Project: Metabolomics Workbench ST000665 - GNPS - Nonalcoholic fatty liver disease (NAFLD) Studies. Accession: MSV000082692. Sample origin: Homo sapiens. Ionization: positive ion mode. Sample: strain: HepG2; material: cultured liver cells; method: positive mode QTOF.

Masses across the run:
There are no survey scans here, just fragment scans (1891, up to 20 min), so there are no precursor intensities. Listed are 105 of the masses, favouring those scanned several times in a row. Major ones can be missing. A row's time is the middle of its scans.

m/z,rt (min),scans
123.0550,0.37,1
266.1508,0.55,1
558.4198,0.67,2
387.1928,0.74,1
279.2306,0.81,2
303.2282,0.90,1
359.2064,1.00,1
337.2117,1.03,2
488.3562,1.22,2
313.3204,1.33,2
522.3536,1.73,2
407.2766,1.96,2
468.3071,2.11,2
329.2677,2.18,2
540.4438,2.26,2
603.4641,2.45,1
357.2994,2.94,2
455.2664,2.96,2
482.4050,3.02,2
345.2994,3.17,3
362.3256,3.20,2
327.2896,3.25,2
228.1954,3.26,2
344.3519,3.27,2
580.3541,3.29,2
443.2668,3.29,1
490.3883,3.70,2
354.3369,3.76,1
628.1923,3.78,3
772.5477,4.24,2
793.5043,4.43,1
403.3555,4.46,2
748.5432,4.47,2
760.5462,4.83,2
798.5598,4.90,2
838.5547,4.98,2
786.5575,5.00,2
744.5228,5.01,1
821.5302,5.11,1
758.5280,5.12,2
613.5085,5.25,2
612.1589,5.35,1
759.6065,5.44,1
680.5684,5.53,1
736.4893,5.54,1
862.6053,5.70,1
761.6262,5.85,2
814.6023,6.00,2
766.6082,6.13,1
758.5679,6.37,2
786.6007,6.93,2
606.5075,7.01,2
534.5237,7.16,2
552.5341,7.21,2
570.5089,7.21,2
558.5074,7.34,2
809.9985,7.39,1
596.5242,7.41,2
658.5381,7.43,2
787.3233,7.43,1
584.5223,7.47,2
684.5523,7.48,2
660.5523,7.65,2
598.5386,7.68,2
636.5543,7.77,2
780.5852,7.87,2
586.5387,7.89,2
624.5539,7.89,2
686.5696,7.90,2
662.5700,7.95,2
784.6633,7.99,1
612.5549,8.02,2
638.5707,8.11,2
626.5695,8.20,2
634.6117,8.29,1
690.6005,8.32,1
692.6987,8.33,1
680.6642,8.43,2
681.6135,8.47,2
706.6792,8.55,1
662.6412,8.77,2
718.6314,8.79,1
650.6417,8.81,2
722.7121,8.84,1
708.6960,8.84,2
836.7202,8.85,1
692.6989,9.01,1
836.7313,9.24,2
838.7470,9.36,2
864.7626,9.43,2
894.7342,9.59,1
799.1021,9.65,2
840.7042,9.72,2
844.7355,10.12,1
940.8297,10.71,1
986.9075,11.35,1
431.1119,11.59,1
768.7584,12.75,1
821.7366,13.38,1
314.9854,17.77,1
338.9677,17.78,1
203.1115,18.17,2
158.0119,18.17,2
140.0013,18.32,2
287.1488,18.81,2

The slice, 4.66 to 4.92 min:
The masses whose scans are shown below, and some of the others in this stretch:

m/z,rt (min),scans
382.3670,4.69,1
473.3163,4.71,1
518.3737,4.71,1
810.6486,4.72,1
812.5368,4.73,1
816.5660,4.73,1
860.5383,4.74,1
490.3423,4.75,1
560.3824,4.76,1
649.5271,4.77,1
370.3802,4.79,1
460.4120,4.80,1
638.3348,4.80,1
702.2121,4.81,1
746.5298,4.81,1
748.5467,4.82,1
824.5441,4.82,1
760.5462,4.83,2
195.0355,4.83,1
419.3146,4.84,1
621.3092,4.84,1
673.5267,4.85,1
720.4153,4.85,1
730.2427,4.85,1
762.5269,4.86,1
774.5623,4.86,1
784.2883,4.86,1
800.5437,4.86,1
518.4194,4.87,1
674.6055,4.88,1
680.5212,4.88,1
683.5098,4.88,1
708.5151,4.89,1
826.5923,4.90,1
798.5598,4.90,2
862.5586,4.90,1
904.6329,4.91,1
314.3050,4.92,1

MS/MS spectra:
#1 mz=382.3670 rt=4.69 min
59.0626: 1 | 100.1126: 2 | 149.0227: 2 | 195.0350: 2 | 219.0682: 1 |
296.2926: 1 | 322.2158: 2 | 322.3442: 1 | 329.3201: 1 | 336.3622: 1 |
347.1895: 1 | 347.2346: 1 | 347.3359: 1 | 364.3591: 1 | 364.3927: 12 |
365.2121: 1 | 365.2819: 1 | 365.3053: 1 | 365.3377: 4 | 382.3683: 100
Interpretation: Fragment formulas: 364.3591 C24H46NO+, 336.3622 C23H46N+, 329.3201 C24H41+, 100.1126 C6H14N+. Ion formula probably C24H48NO2+.

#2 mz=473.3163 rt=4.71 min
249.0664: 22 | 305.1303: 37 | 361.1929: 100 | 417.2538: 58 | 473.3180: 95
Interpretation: Assigned product ions: 417.2538 C25H38O3P+, 361.1929 C21H30O3P+, 305.1303 C17H22O3P+. C29H46O3P+; most likely C29H45O3P as [M+H]+. No structure assigned. Estimated probability 0.92. Likely class: Benzene and substituted derivatives.
Candidates for C29H45O3P [M+H]+, with the chance of each: CC(C)(C)c1ccc(OP(C)(=O)Oc2ccc(C(C)(C)C)cc2C(C)(C)C)c(C(C)(C)C)c1, p=0.25 | bis(2,4-ditert-butylphenyl) methyl phosphite, COP(Oc1ccc(C(C)(C)C)cc1C(C)(C)C)Oc1ccc(C(C)(C)C)cc1C(C)(C)C, p=0.14 | Cc1cc(C(C)(C)C)c(OP(O)Oc2ccc(C(C)(C)C)cc2C(C)(C)C)c(C(C)(C)C)c1, p=0.11 | none of these, p=0.50

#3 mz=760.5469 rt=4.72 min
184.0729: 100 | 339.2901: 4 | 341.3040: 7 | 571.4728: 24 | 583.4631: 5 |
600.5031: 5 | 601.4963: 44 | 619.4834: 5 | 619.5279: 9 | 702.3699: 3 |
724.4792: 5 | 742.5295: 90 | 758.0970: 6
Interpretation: Assigned product ions: 619.5279 C39H71O5+, 619.4834 C38H68O4P+, 601.4963 C35H70O5P+, 341.3040 C21H41O3+, 184.0729 C5H15NO4P+. Ion formula probably C41H79NO9P+. Estimated probability 0.79. Likely class: Glycerophospholipids.

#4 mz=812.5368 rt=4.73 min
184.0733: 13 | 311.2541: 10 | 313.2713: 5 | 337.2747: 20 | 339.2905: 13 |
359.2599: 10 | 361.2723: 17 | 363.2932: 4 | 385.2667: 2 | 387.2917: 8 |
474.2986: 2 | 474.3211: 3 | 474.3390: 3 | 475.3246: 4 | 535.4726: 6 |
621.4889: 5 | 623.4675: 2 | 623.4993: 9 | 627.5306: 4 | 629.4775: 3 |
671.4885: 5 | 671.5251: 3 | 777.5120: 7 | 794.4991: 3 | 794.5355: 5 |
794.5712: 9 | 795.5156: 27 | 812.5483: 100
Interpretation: Fragments: 795.5156 C44H76O10P+, 337.2747 C21H37O3+. Composition C44H79NO10P+; not identified further. Estimated probability 0.95. Likely class: Glycerophospholipids.

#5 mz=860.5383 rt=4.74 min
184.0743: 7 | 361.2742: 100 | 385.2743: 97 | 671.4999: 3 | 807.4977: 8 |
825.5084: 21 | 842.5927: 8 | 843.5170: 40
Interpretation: Fragment formulas: 385.2743 C25H37O3+, 361.2742 C23H37O3+. Ion formula probably C48H79NO10P+.

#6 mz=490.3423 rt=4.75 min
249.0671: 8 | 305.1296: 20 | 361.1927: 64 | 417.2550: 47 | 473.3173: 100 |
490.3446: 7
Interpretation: Appears at about the same time as scan 2, and together they fit one molecule, C29H45O3P, as [M+H]+ there and [M+NH4]+ here. That would make the ion C29H49NO3P+.

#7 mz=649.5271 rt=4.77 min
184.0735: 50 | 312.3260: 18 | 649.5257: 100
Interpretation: Fragments: 312.3260 C20H42NO+, 184.0735 C5H15NO4P+. SM 30:0;O2, C35H73N2O6P, [M+H]+; sphingomyelin by its class-specific fragments. Sum composition; the individual chains are not resolved.

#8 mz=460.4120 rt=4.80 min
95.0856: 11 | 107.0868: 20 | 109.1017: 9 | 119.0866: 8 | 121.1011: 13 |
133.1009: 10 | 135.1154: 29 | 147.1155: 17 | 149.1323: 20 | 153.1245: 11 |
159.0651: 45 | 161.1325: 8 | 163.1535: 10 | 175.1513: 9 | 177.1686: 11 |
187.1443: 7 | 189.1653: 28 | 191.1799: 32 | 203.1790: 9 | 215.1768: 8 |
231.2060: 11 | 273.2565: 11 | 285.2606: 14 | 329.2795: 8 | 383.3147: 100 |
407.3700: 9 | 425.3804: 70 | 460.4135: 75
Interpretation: Composition C30H54NO2+; not identified further. This scan alone may not settle the call.

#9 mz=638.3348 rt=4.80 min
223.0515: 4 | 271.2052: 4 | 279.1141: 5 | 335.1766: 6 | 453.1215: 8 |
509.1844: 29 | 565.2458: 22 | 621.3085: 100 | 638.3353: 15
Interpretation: Ion formula probably C33H54NO7P2+. Estimated probability 0.59.
Candidates for C33H50O7P2 [M+NH4]+, with the chance of each: CC(C)(C)c1ccc(OP2OCC3(CO2)COP(=O)(Oc2ccc(C(C)(C)C)cc2C(C)(C)C)OC3)c(C(C)(C)C)c1, p=0.39 | none of these, p=0.61

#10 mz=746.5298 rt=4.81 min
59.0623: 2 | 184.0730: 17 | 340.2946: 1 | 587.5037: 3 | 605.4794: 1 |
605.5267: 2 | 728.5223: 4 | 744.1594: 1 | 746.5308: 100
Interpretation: Fragments: 728.5223 C40H75NO8P+, 184.0730 C5H15NO4P+. A weak lead: PC 32:2;O, C40H76NO9P, [M+H]+. Estimated probability 0.67.

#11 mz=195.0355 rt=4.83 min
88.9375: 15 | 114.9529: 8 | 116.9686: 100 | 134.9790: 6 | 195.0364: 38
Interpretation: Likely inorganic or metal-containing ion. Estimated probability 0.80.

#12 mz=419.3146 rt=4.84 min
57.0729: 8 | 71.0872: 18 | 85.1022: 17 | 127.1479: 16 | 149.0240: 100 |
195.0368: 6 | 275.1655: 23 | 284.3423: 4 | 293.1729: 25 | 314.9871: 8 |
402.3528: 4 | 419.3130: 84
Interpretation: [M+H]+ of C26H42O4; a weak lead is Diisononyl phthalate, CC(C)CCCCCCOC(=O)c1ccccc1C(=O)OCCCCCCC(C)C or something close to it. The call may need more than this one scan. Estimated probability 0.58.
Candidates for C26H42O4 [M+H]+, with the chance of each: Diisononyl phthalate, CC(C)CCCCCCOC(=O)c1ccccc1C(=O)OCCCCCCC(C)C, p=0.40 | Bis(3,5,5-trimethylhexyl) phthalate, CC(CCOC(=O)c1ccccc1C(=O)OCCC(C)CC(C)(C)C)CC(C)(C)C, p=0.06 | none of these, p=0.54

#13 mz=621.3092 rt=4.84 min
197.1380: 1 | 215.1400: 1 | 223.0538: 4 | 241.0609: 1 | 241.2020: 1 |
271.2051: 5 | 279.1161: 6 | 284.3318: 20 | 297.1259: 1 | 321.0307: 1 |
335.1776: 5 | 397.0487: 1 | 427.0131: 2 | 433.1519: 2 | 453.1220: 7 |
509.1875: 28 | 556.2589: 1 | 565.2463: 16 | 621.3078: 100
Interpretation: Assigned ions: 565.2463 C29H43O7P2+, 509.1875 C25H35O7P2+. C33H51O7P2+; most likely C33H50O7P2 as [M+H]+. No structure assigned. Estimated probability 0.90. Likely class: Benzene and substituted derivatives.

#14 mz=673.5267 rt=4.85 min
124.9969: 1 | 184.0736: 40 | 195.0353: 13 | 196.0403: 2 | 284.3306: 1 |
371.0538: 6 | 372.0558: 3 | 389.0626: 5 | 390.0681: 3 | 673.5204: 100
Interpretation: Level 3: SM 32:2;O2 | C37H73N2O6P | [M+H]+.

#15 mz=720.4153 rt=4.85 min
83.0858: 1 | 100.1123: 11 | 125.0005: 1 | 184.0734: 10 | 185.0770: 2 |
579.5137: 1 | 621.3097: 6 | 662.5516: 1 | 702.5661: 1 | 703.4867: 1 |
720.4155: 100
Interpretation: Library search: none. No formula scored well. Small ions: 100.1123 C6H14N+, 83.0858 C6H11+.

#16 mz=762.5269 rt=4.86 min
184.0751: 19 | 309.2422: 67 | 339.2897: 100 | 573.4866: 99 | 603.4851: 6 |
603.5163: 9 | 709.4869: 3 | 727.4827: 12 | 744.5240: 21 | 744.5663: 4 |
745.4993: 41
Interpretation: Assigned ions: 573.4866 C37H65O4+, 339.2897 C21H39O3+. Lipid: PG 34:3 (C40H73O10P, [M+NH4]+). Sum composition; the individual chains are not resolved.

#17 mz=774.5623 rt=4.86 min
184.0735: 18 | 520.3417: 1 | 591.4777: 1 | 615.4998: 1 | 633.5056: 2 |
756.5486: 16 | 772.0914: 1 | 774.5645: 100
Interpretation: Fragment formulas: 633.5056 C39H69O6+, 615.4998 C39H67O5+, 184.0735 C5H15NO4P+. Probably PC 34:2;O, C42H80NO9P, as [M+H]+. Estimated probability 0.73.

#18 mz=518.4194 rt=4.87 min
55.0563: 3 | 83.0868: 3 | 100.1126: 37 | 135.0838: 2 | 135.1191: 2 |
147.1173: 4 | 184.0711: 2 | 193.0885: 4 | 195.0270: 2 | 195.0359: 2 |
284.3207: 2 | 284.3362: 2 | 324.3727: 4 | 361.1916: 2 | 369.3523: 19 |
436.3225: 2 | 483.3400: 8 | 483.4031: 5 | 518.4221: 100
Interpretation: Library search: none. No formula scored well. Small ions: 147.1173 C11H15+, 100.1126 C6H14N+.

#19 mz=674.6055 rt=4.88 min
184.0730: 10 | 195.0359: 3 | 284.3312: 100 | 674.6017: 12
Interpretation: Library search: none. Formula candidates: C43H80NO4+, score 0.36.

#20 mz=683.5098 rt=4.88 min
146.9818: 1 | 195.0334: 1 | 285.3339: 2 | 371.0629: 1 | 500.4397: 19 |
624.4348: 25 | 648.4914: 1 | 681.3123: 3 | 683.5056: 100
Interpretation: C36H73N2NaO6P+; most likely C36H73N2O6P as [M+Na]+. No structure assigned. Estimated probability 0.95. Likely class: Sphingolipids.

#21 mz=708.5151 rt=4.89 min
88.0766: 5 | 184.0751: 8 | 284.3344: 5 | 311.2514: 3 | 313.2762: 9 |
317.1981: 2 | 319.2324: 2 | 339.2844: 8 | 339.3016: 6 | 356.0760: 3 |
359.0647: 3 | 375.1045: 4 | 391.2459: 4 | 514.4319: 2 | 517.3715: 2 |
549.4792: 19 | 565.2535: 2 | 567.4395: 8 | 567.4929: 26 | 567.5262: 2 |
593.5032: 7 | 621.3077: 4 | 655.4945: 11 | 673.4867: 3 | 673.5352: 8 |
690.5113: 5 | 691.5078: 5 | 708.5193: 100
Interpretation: Ion formula probably C37H75NO9P+. Estimated probability 0.88. Likely class: Glycerophospholipids.

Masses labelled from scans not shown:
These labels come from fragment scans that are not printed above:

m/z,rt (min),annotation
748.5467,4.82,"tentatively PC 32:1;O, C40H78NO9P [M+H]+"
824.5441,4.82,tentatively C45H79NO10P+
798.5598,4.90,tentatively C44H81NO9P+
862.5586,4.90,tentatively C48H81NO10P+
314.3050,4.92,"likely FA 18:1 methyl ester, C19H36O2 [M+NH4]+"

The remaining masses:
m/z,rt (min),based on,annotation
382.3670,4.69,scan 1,tentatively C24H48NO2+
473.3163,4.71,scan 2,probably C29H45O3P [M+H]+
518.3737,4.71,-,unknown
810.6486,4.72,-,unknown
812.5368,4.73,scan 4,C44H79NO10P+
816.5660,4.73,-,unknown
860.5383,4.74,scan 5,tentatively C48H79NO10P+
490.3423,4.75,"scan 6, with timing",probably [M+NH4]+ of the molecule that gives 473.3163 (C29H45O3P)
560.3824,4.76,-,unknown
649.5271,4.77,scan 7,"SM 30:0;O2, C35H73N2O6P [M+H]+"
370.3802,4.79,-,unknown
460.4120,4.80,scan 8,probably C30H54NO2+
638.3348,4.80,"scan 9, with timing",probably [M+NH4]+ of the molecule that gives 621.3092 (C33H50O7P2)
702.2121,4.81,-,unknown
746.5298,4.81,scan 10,"tentatively PC 32:2;O, C40H76NO9P [M+H]+"
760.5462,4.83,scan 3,tentatively C41H79NO9P+
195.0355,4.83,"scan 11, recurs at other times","probably an inorganic or metal-containing ion (perhaps background, or a peak's tail)"
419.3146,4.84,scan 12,"tentatively Diisononyl phthalate or an isomer, C26H42O4 [M+H]+, usually a lab contaminant"
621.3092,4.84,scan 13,probably C33H50O7P2 [M+H]+
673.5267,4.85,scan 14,"SM 32:2;O2, C37H73N2O6P [M+H]+"
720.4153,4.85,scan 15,unknown
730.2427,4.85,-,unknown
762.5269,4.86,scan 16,"PG 34:3 or its isomer BMP, C40H73O10P [M+NH4]+"
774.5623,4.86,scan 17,"likely PC 34:2;O, C42H80NO9P [M+H]+"
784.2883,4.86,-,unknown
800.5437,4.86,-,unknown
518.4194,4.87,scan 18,unknown
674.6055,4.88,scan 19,unknown
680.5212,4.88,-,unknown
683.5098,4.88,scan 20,probably C36H73N2O6P [M+Na]+
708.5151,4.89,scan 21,tentatively C37H75NO9P+
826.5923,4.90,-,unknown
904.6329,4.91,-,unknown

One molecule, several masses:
- At 4.71 min, 2 masses probably come from one molecule, C29H45O3P: 473.3163 [M+H]+ and 490.3423 [M+NH4]+.
- At 4.84 min, 2 masses probably come from one molecule, C33H50O7P2: 621.3092 [M+H]+ and 638.3348 [M+NH4]+.